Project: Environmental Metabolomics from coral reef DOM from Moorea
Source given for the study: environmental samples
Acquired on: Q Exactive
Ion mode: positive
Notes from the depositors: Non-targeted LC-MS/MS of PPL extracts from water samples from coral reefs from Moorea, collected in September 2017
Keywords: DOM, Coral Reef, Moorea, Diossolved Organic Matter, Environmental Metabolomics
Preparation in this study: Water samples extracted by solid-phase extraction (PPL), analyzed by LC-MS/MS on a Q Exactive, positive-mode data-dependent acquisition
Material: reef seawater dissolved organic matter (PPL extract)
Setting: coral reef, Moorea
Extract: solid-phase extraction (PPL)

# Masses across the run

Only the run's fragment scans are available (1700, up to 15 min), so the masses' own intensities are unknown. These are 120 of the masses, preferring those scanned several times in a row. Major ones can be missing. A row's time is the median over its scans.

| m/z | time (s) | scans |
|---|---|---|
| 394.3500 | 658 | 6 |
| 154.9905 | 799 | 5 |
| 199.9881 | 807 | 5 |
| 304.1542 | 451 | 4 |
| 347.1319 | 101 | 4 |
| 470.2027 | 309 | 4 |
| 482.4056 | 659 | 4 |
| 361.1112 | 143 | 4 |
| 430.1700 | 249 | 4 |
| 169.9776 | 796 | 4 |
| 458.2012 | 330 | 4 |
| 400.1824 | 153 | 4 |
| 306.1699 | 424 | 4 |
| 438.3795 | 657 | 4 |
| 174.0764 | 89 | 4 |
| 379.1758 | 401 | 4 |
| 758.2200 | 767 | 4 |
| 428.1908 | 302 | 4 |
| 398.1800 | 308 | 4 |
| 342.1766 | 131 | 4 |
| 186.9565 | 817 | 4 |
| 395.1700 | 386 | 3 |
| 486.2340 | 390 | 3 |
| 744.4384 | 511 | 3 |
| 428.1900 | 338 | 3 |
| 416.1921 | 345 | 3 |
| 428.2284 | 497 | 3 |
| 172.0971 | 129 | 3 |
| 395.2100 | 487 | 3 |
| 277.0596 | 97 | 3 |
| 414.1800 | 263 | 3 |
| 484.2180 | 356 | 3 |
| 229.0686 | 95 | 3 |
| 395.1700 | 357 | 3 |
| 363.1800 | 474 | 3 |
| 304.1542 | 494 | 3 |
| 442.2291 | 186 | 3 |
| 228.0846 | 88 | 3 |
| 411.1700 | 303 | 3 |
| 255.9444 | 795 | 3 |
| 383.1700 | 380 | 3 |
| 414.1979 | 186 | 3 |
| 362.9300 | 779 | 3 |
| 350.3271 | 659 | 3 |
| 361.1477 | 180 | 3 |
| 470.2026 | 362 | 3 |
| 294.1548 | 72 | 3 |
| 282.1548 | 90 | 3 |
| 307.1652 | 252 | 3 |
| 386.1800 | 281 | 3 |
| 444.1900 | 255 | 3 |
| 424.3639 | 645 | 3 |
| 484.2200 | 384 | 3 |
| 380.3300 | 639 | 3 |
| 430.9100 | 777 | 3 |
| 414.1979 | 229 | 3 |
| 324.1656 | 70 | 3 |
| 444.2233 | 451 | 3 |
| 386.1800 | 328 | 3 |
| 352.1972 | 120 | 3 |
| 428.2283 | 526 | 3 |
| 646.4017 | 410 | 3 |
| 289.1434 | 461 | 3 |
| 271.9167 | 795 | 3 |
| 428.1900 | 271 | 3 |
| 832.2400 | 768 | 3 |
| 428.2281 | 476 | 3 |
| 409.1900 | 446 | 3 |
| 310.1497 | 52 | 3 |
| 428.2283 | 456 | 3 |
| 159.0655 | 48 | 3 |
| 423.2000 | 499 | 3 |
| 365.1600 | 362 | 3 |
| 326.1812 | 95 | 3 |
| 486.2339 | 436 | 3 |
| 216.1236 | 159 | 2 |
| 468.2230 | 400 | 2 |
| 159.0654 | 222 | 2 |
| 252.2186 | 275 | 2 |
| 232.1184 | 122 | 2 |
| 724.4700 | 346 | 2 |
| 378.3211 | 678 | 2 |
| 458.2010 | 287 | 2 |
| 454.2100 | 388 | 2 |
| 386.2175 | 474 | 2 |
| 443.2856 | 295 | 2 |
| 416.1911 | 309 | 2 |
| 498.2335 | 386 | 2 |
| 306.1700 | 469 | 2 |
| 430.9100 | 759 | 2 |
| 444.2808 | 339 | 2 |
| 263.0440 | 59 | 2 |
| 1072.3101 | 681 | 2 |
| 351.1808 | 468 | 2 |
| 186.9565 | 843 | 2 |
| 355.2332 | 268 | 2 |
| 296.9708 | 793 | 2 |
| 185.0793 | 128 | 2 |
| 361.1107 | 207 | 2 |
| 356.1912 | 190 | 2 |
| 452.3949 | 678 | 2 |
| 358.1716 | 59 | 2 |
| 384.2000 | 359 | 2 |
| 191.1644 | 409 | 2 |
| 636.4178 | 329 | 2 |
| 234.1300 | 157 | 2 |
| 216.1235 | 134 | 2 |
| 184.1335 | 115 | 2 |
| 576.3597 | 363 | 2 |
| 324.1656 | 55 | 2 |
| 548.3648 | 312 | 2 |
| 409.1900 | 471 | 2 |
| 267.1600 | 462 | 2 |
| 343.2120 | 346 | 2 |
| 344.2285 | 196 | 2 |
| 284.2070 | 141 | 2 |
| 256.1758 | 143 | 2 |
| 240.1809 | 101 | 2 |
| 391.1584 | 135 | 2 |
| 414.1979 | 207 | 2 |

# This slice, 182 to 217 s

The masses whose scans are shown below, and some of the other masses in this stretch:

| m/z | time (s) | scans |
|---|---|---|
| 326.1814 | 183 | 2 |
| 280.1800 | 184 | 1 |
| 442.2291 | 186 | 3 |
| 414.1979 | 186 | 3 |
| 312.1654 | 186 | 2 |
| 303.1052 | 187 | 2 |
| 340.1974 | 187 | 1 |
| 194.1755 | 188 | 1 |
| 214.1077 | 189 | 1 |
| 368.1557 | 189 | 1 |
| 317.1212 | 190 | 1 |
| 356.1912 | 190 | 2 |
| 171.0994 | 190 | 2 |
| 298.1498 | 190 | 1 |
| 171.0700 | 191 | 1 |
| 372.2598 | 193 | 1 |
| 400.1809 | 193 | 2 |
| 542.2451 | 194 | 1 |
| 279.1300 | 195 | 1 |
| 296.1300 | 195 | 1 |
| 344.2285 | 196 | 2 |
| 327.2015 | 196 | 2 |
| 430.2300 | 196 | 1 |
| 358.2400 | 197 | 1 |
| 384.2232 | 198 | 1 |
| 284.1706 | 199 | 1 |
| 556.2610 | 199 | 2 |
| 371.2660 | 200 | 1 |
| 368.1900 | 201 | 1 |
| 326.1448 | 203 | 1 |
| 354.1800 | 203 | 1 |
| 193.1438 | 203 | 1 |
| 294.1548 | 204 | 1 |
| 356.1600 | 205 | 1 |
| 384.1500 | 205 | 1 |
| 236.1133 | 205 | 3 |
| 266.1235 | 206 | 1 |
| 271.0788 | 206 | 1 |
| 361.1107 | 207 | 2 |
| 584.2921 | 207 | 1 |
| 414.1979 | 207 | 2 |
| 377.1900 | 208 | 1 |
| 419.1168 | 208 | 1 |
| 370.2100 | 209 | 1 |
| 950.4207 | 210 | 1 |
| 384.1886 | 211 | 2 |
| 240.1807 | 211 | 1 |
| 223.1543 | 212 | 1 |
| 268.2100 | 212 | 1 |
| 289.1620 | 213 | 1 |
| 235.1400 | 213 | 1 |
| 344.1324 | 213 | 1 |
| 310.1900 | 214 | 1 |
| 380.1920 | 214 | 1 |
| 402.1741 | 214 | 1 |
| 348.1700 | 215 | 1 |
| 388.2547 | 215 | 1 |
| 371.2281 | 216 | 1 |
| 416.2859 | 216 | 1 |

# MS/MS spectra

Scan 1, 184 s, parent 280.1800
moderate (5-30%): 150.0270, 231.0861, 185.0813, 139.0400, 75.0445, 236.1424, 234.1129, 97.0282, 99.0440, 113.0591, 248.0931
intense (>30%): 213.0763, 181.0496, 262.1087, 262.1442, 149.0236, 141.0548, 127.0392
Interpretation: Low-mass fragments fit 75.0445 C3H7O2+.

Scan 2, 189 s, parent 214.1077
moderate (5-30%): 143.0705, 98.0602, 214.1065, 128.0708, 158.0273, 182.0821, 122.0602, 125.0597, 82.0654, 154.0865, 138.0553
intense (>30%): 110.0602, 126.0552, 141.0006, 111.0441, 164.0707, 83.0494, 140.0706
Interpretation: The ion is C10H16NO4+. Confidence 0.91.
Peak formulas, by exact mass: 214.1065 C10H16NO4+ precursor | 182.0821 C9H12NO3+ (loss of CH4O) | 164.0707 C9H10NO2+ | 154.0865 C8H12NO2+ (loss of C2H4O2) | 143.0705 C7H11O3+ (loss of C3H5NO) | 140.0706 C7H10NO2+ (loss of C3H6O2) | 138.0553 C7H8NO2+ (loss of C3H8O2) | 128.0708 C6H10NO2+ (loss of C4H6O2) | 126.0552 C6H8NO2+ (loss of C4H8O2) | 125.0597 C7H9O2+ (loss of C3H7NO2) | 122.0602 C7H8NO+ (loss of C3H8O3) | 111.0441 C6H7O2+ | 110.0602 C6H8NO+ | 98.0602 C5H8NO+ | 83.0494 C5H7O+ | 82.0654 C5H8N+

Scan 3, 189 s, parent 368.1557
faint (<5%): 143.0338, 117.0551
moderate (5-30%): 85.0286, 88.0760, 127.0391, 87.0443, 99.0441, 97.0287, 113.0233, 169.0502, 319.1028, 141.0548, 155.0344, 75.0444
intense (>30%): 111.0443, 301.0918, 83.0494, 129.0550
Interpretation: The ion is C14H26NO10+. Confidence 0.99.
Peak formulas, by exact mass: 319.1028 C13H19O9+ | 301.0918 C13H17O8+ | 169.0502 C8H9O4+ | 155.0344 C7H7O4+ | 143.0338 C6H7O4+ | 141.0548 C7H9O3+ | 129.0550 C6H9O3+ | 127.0391 C6H7O3+ | 117.0551 C5H9O3+ | 113.0233 C5H5O3+ | 111.0443 C6H7O2+ | 99.0441 C5H7O2+ | 97.0287 C5H5O2+ | 87.0443 C4H7O2+ | 85.0286 C4H5O2+ | 83.0494 C5H7O+ | 75.0444 C3H7O2+

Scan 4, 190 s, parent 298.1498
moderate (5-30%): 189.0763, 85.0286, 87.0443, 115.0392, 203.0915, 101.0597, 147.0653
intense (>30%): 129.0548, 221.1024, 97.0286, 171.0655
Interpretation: C11H24NO8+; most likely C11H20O8 as [M+NH4]+. No structure assigned. Confidence 0.99.
Peak formulas, by exact mass: 221.1024 C9H17O6+ (loss of C2H7NO2) | 203.0915 C9H15O5+ | 189.0763 C8H13O5+ | 171.0655 C8H11O4+ | 147.0653 C6H11O4+ | 129.0548 C6H9O3+ | 115.0392 C5H7O3+ | 101.0597 C5H9O2+ | 97.0286 C5H5O2+ | 87.0443 C4H7O2+ | 85.0286 C4H5O2+

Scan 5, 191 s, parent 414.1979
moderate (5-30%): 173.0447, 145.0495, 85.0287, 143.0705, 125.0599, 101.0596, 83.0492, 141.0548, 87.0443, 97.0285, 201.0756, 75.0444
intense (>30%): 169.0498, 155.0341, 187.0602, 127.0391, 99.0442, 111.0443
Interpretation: C16H32NO11+; most likely C16H28O11 as [M+NH4]+. No structure assigned. Confidence 0.93.
Peak formulas, by exact mass: 201.0756 C9H13O5+ | 187.0602 C8H11O5+ | 173.0447 C7H9O5+ | 169.0498 C8H9O4+ | 155.0341 C7H7O4+ | 145.0495 C6H9O4+ | 143.0705 C7H11O3+ | 141.0548 C7H9O3+ | 127.0391 C6H7O3+ | 125.0599 C7H9O2+ | 111.0443 C6H7O2+ | 101.0596 C5H9O2+ | 99.0442 C5H7O2+ | 97.0285 C5H5O2+ | 87.0443 C4H7O2+ | 85.0287 C4H5O2+ | 83.0492 C5H7O+ | 75.0444 C3H7O2+

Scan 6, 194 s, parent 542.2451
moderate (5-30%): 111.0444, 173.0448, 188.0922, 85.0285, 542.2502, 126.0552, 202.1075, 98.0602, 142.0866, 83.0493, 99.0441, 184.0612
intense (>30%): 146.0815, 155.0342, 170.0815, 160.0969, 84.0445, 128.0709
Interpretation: The ion is C22H40NO14+. Confidence 0.99.
Peak formulas, by exact mass: 542.2502 C22H40NO14+ precursor | 202.1075 C9H16NO4+ | 188.0922 C8H14NO4+ | 184.0612 C8H10NO4+ | 173.0448 C7H9O5+ | 170.0815 C8H12NO3+ | 160.0969 C7H14NO3+ | 155.0342 C7H7O4+ | 146.0815 C6H12NO3+ | 142.0866 C7H12NO2+ | 128.0709 C6H10NO2+ | 126.0552 C6H8NO2+ | 111.0444 C6H7O2+ | 99.0441 C5H7O2+ | 98.0602 C5H8NO+ | 85.0285 C4H5O2+ | 84.0445 C4H6NO+ | 83.0493 C5H7O+

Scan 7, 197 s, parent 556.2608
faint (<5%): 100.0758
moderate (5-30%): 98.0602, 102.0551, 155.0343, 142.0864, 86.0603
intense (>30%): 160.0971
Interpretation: Level 4: C23H42NO14+.
Peak formulas, by exact mass: 160.0971 C7H14NO3+ | 155.0343 C7H7O4+

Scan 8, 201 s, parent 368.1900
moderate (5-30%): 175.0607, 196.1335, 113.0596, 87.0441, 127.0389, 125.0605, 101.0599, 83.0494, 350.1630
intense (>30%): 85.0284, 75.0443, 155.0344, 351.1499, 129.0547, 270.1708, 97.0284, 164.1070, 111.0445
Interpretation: Low-mass fragments fit 164.1070 C10H14NO+, 155.0344 C7H7O4+, 129.0547 C6H9O3+, 127.0389 C6H7O3+, 113.0596 C6H9O2+, 111.0445 C6H7O2+, 101.0599 C5H9O2+, 97.0284 C5H5O2+, 87.0441 C4H7O2+, 85.0284 C4H5O2+, 83.0494 C5H7O+, 75.0443 C3H7O2+. Tentative formulas, best first: C19H30NO4S+ 0.46.

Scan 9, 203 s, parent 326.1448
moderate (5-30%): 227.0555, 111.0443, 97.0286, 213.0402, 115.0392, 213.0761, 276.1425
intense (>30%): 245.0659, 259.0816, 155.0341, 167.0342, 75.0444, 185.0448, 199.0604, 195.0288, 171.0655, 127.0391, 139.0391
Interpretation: C12H24NO9+; most likely C12H20O9 as [M+NH4]+. No structure assigned. Confidence 0.96.
Peak formulas, by exact mass: 259.0816 C11H15O7+ | 245.0659 C10H13O7+ | 227.0555 C10H11O6+ | 213.0761 C10H13O5+ | 213.0402 C9H9O6+ | 199.0604 C9H11O5+ | 195.0288 C9H7O5+ | 171.0655 C8H11O4+ | 167.0342 C8H7O4+ | 155.0341 C7H7O4+ | 139.0391 C7H7O3+ | 127.0391 C6H7O3+ | 115.0392 C5H7O3+ | 111.0443 C6H7O2+ | 97.0286 C5H5O2+ | 75.0444 C3H7O2+

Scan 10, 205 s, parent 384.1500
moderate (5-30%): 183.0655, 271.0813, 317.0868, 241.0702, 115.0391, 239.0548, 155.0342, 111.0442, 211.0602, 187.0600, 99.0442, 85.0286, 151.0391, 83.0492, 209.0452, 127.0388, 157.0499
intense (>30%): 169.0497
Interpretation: C14H26NO11+; most likely C14H22O11 as [M+NH4]+. No structure assigned. Confidence 0.98.
Peak formulas, by exact mass: 317.0868 C13H17O9+ | 271.0813 C12H15O7+ | 241.0702 C11H13O6+ | 239.0548 C11H11O6+ | 211.0602 C10H11O5+ | 209.0452 C10H9O5+ | 187.0600 C8H11O5+ | 183.0655 C9H11O4+ | 169.0497 C8H9O4+ | 157.0499 C7H9O4+ | 155.0342 C7H7O4+ | 151.0391 C8H7O3+ | 127.0388 C6H7O3+ | 115.0391 C5H7O3+ | 111.0442 C6H7O2+ | 99.0442 C5H7O2+ | 85.0286 C4H5O2+ | 83.0492 C5H7O+

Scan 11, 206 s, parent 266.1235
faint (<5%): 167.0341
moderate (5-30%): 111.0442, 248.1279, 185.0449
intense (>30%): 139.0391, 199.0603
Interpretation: C10H20NO7+; most likely C10H16O7 as [M+NH4]+. No structure assigned. Confidence 0.96.
Peak formulas, by exact mass: 199.0603 C9H11O5+ | 185.0449 C8H9O5+ | 167.0341 C8H7O4+ | 139.0391 C7H7O3+ | 111.0442 C6H7O2+

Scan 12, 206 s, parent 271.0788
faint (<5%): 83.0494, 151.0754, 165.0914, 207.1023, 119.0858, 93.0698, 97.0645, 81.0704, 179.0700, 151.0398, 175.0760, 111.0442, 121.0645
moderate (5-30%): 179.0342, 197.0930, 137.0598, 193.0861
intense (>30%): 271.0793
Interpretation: Comes out with scan 11, and the two masses fit one molecule, C10H16O7, as [M+NH4]+ there and [M+Na]+ here. That would make the ion C10H16NaO7+.
Peak formulas, by exact mass: 271.0793 C10H16NaO7+ precursor | 179.0700 C10H11O3+ | 179.0342 C9H7O4+ | 151.0754 C9H11O2+ | 151.0398 C8H7O3+ | 137.0598 C8H9O2+ | 121.0645 C8H9O+ | 119.0858 C9H11+ | 111.0442 C6H7O2+ | 97.0645 C6H9O+ | 93.0698 C7H9+ | 83.0494 C5H7O+ | 81.0704 C6H9+

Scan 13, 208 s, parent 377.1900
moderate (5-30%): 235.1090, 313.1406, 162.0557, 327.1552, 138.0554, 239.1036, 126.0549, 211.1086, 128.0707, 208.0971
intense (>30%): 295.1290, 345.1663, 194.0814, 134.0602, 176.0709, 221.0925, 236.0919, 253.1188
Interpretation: Low-mass fragments fit 138.0554 C7H8NO2+, 128.0707 C6H10NO2+, 126.0549 C6H8NO2+.

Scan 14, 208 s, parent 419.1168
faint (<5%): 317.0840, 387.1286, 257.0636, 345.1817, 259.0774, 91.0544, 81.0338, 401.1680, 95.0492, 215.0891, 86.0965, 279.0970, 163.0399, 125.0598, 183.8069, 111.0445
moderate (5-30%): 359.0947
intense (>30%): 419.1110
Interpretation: Losses from the precursor: C2H4O2 to 359.0947, C6H10O5 to 257.0636. Low-mass fragments fit 125.0598 C7H9O2+, 95.0492 C6H7O+, 91.0544 C7H7+, 86.0965 C5H12N+, 81.0338 C5H5O+.

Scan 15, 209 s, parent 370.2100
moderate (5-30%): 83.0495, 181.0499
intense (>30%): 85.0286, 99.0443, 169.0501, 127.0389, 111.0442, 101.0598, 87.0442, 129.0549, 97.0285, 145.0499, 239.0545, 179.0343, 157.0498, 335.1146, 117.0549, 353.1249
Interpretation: Low-mass fragments fit 169.0501 C8H9O4+, 157.0498 C7H9O4+, 145.0499 C6H9O4+, 129.0549 C6H9O3+, 127.0389 C6H7O3+, 117.0549 C5H9O3+, 111.0442 C6H7O2+, 101.0598 C5H9O2+, 99.0443 C5H7O2+, 97.0285 C5H5O2+, 87.0442 C4H7O2+, 85.0286 C4H5O2+, 83.0495 C5H7O+.

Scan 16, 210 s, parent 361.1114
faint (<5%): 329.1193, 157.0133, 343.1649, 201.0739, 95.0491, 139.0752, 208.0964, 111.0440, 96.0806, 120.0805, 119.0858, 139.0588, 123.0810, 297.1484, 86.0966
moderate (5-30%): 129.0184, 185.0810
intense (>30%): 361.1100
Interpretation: C13H22NaO10+; most likely C13H22O10 as [M+Na]+. No structure assigned. This ion alone may not settle the call. Confidence 0.80.
Peak formulas, by exact mass: 361.1100 C13H22NaO10+ precursor | 201.0739 C7H14NaO5+ | 185.0810 C9H13O4+ | 157.0133 C6H5O5+ | 139.0752 C8H11O2+ | 129.0184 C5H5O4+ | 123.0810 C8H11O+ | 119.0858 C9H11+ | 111.0440 C6H7O2+ | 95.0491 C6H7O+

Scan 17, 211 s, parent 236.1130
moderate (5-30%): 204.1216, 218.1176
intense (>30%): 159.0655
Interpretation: Likely triacetin, CC(=O)OCC(COC(C)=O)OC(C)=O (C9H14O6, [M+NH4]+). Confidence 0.80.
Candidates for C9H14O6 [M+NH4]+, with the chance of each: triacetin, CC(=O)OCC(COC(C)=O)OC(C)=O 80% | 1,1-diacetyloxypropan-2-yl acetate, CC(=O)OC(C)C(OC(C)=O)OC(C)=O 4% | none of these 16%
Peak formulas, by exact mass: 159.0655 C7H11O4+ (loss of C2H7NO2)

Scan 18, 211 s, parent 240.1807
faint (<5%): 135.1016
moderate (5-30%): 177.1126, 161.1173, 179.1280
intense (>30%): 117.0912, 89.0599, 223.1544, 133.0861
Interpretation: [M+NH4]+ of C10H22O5; best candidate, uncertain: 3,6,9,12-Tetraoxatetradecan-1-ol, CCOCCOCCOCCOCCO. Confidence 0.69.
Candidates for C10H22O5 [M+NH4]+, with the chance of each: 3,6,9,12-Tetraoxatetradecan-1-ol, CCOCCOCCOCCOCCO 69% | none of these 31%
Peak formulas, by exact mass: 223.1544 C10H23O5+ (loss of NH3) | 179.1280 C8H19O4+ (loss of C2H7NO) | 177.1126 C8H17O4+ | 161.1173 C8H17O3+ | 135.1016 C6H15O3+ | 117.0912 C6H13O2+ | 89.0599 C4H9O2+

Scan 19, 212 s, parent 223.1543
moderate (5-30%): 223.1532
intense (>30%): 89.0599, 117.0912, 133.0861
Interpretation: Comes out with scan 18, and together they fit one molecule, C10H22O5, as [M+NH4]+ there and [M+H]+ here. [M+H]+ of C10H22O5; best candidate, uncertain: 3,6,9,12-Tetraoxatetradecan-1-ol, CCOCCOCCOCCOCCO. Confidence 0.57. Class: Organooxygen compounds.
Candidates for C10H22O5 [M+H]+, with the chance of each: 3,6,9,12-Tetraoxatetradecan-1-ol, CCOCCOCCOCCOCCO 57% | none of these 43%
Peak formulas, by exact mass: 223.1532 C10H23O5+ precursor | 133.0861 C6H13O3+ (loss of C4H10O2) | 117.0912 C6H13O2+ | 89.0599 C4H9O2+

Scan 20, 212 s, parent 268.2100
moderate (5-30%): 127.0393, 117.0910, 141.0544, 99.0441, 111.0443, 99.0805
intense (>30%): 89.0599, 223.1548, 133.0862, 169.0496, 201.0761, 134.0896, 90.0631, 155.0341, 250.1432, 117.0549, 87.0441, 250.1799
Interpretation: Unknown.

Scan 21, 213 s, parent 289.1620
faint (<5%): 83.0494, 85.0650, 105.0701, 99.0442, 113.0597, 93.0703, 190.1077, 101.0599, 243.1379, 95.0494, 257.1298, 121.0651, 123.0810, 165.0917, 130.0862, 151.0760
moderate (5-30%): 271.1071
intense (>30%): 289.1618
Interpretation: C12H26NaO6+; most likely C12H26O6 as [M+Na]+. No structure assigned. This ion alone may not settle the call. Confidence 0.78.
Peak formulas, by exact mass: 289.1618 C12H26NaO6+ precursor | 165.0917 C10H13O2+ | 151.0760 C9H11O2+ | 123.0810 C8H11O+ | 121.0651 C8H9O+ | 113.0597 C6H9O2+ | 105.0701 C8H9+ | 101.0599 C5H9O2+ | 99.0442 C5H7O2+ | 95.0494 C6H7O+ | 93.0703 C7H9+ | 85.0650 C5H9O+ | 83.0494 C5H7O+

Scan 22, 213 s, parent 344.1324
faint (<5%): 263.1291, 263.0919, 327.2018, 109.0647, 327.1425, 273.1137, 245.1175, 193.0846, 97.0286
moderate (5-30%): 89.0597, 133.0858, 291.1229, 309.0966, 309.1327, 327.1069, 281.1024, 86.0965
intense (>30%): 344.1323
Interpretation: Losses from the precursor: NH3 to 327.1069. Low-mass fragments fit 133.0858 C6H13O3+, 109.0647 C7H9O+, 97.0286 C5H5O2+, 89.0597 C4H9O2+, 86.0965 C5H12N+. Commonly read as 133.0858 (polyethylene glycol unit), 89.0597 (polyethylene glycol unit), 86.0965 (leucine or isoleucine immonium), though other structures fit.

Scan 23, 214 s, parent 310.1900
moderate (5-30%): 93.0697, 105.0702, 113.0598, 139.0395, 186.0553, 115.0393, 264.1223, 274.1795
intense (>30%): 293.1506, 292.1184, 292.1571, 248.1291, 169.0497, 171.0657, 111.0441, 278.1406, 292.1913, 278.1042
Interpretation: Low-mass fragments fit 105.0702 C8H9+, 93.0697 C7H9+.

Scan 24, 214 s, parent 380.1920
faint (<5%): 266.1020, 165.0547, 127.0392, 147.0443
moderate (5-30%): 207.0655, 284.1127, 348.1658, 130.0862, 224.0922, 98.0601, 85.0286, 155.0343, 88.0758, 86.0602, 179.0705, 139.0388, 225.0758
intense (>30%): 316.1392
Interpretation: C16H30NO9+; most likely C16H29NO9 as [M+H]+. No structure assigned. Confidence 0.87.
Peak formulas, by exact mass: 348.1658 C15H26NO8+ (loss of CH4O) | 316.1392 C14H22NO7+ | 284.1127 C13H18NO6+ | 266.1020 C13H16NO5+ | 207.0655 C11H11O4+ | 179.0705 C10H11O3+ | 165.0547 C9H9O3+ | 155.0343 C7H7O4+ | 147.0443 C9H7O2+ | 139.0388 C7H7O3+ | 130.0862 C6H12NO2+ | 127.0392 C6H7O3+ | 98.0601 C5H8NO+ | 88.0758 C4H10NO+ | 86.0602 C4H8NO+ | 85.0286 C4H5O2+

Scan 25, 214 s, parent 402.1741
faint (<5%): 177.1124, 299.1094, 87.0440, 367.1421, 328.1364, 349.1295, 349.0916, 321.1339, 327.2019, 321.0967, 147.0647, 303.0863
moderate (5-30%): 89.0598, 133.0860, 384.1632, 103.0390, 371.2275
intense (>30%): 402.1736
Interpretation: Comes out with scan 24, and the two masses fit one molecule, C16H29NO9, as [M+H]+ there and [M+Na]+ here. The ion is then C16H29NNaO9+.
Peak formulas, by exact mass: 402.1736 C16H29NNaO9+ precursor | 384.1632 C16H27NNaO8+ (loss of H2O) | 328.1364 C13H23NNaO7+ (loss of C3H6O2) | 177.1124 C8H17O4+ | 147.0647 C6H11O4+ | 133.0860 C6H13O3+ | 103.0390 C4H7O3+ | 89.0598 C4H9O2+ | 87.0440 C4H7O2+

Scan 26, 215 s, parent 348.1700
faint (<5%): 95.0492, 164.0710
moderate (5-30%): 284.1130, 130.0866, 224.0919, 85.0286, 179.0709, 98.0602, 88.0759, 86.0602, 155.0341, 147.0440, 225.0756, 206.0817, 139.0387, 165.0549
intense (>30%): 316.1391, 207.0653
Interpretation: Probably not a sample metabolite as such: calcium adduct ion, CaC14H30NO6+. Confidence 0.50.

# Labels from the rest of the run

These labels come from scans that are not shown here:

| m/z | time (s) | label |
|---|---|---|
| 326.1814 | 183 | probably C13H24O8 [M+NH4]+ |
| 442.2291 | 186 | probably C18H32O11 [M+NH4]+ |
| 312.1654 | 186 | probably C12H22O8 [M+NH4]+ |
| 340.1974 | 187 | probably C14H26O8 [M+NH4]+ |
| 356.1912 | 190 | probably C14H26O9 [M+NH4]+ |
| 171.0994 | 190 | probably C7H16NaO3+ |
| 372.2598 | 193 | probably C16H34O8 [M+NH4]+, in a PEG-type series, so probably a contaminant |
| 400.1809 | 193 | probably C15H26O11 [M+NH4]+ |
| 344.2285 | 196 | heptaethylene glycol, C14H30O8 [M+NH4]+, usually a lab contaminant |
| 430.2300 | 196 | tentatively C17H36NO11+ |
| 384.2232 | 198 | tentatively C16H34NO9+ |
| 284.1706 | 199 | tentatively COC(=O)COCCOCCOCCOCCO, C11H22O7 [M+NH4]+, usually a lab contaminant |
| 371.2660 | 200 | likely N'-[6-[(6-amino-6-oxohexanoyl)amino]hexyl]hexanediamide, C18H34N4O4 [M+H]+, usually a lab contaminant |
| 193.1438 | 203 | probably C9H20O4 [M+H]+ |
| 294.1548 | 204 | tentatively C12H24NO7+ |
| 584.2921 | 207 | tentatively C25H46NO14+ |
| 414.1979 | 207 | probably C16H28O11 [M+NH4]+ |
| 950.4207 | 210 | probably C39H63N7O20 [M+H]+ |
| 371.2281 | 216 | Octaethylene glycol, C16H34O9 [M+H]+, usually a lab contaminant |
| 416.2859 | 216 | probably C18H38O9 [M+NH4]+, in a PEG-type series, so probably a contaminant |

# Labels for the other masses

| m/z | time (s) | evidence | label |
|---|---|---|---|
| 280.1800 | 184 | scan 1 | unknown |
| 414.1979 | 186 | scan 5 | probably C16H28O11 [M+NH4]+ |
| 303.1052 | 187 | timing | probably [M+Na]+ of the molecule that gives 298.1498 (C11H20O8) |
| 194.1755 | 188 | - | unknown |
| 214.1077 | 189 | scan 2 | C10H16NO4+ |
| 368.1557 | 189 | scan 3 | C14H26NO10+ |
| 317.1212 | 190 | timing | probably [M+Na]+ of the molecule that gives 312.1654 (C12H22O8) |
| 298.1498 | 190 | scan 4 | probably C11H20O8 [M+NH4]+ |
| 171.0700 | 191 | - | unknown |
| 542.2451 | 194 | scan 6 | C22H40NO14+ |
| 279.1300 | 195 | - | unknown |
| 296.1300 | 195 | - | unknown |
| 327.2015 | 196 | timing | probably [M+H]+ of the molecule that gives 344.2285 (heptaethylene glycol), usually a lab contaminant |
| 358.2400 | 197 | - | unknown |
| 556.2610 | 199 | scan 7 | C23H42NO14+ |
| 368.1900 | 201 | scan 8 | unknown |
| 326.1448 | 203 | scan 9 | probably C12H20O9 [M+NH4]+ |
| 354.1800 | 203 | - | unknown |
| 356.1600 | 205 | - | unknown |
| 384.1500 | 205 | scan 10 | probably C14H22O11 [M+NH4]+ |
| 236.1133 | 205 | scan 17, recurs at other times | likely triacetin, C9H14O6 [M+NH4]+ (perhaps background, or a peak's tail) |
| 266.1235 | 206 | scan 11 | probably C10H16O7 [M+NH4]+ |
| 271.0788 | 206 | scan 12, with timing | probably [M+Na]+ of the molecule that gives 266.1235 (C10H16O7) |
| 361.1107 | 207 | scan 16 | probably C13H22O10 [M+Na]+ |
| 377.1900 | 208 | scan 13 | unknown |
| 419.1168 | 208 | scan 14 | unknown |
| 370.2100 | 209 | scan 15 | unknown |
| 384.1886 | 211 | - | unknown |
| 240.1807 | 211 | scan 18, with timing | probably [M+NH4]+ of the molecule that gives 223.1543 (tentatively 3,6,9,12-Tetraoxatetradecan-1-ol), usually a lab contaminant |
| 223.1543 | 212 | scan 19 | tentatively 3,6,9,12-Tetraoxatetradecan-1-ol, C10H22O5 [M+H]+, usually a lab contaminant |
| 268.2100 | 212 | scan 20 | unknown |
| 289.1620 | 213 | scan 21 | probably C12H26O6 [M+Na]+ |
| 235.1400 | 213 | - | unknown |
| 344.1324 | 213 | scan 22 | unknown |
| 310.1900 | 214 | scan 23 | unknown |
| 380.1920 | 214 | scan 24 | probably C16H29NO9 [M+H]+ |
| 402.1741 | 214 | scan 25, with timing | probably [M+Na]+ of the molecule that gives 380.1920 (C16H29NO9) |
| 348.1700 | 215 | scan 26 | probably a calcium adduct ion |
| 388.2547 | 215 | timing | probably [M+NH4]+ of the molecule that gives 371.2281 (Octaethylene glycol), usually a lab contaminant |

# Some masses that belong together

- At 186 s, 2 masses probably come from one molecule, C12H22O8: 312.1654 [M+NH4]+ and 317.1212 [M+Na]+.
- At 190 s, 2 masses probably come from one molecule, C11H20O8: 298.1498 [M+NH4]+ and 303.1052 [M+Na]+.
- At 196 s, 2 masses probably come from one molecule, heptaethylene glycol (C14H30O8), usually a lab contaminant: 344.2285 [M+NH4]+ and 327.2015 [M+H]+.
- At 206 s, 2 masses probably come from one molecule, C10H16O7: 266.1235 [M+NH4]+ and 271.0788 [M+Na]+.
- At 212 s, 2 masses probably come from one molecule, tentatively 3,6,9,12-Tetraoxatetradecan-1-ol (C10H22O5), usually a lab contaminant: 223.1543 [M+H]+ and 240.1807 [M+NH4]+.
- At 214 s, 2 masses probably come from one molecule, C16H29NO9: 380.1920 [M+H]+ and 402.1741 [M+Na]+.
- At 216 s, 2 masses probably come from one molecule, Octaethylene glycol (C16H34O9), usually a lab contaminant: 371.2281 [M+H]+ and 388.2547 [M+NH4]+.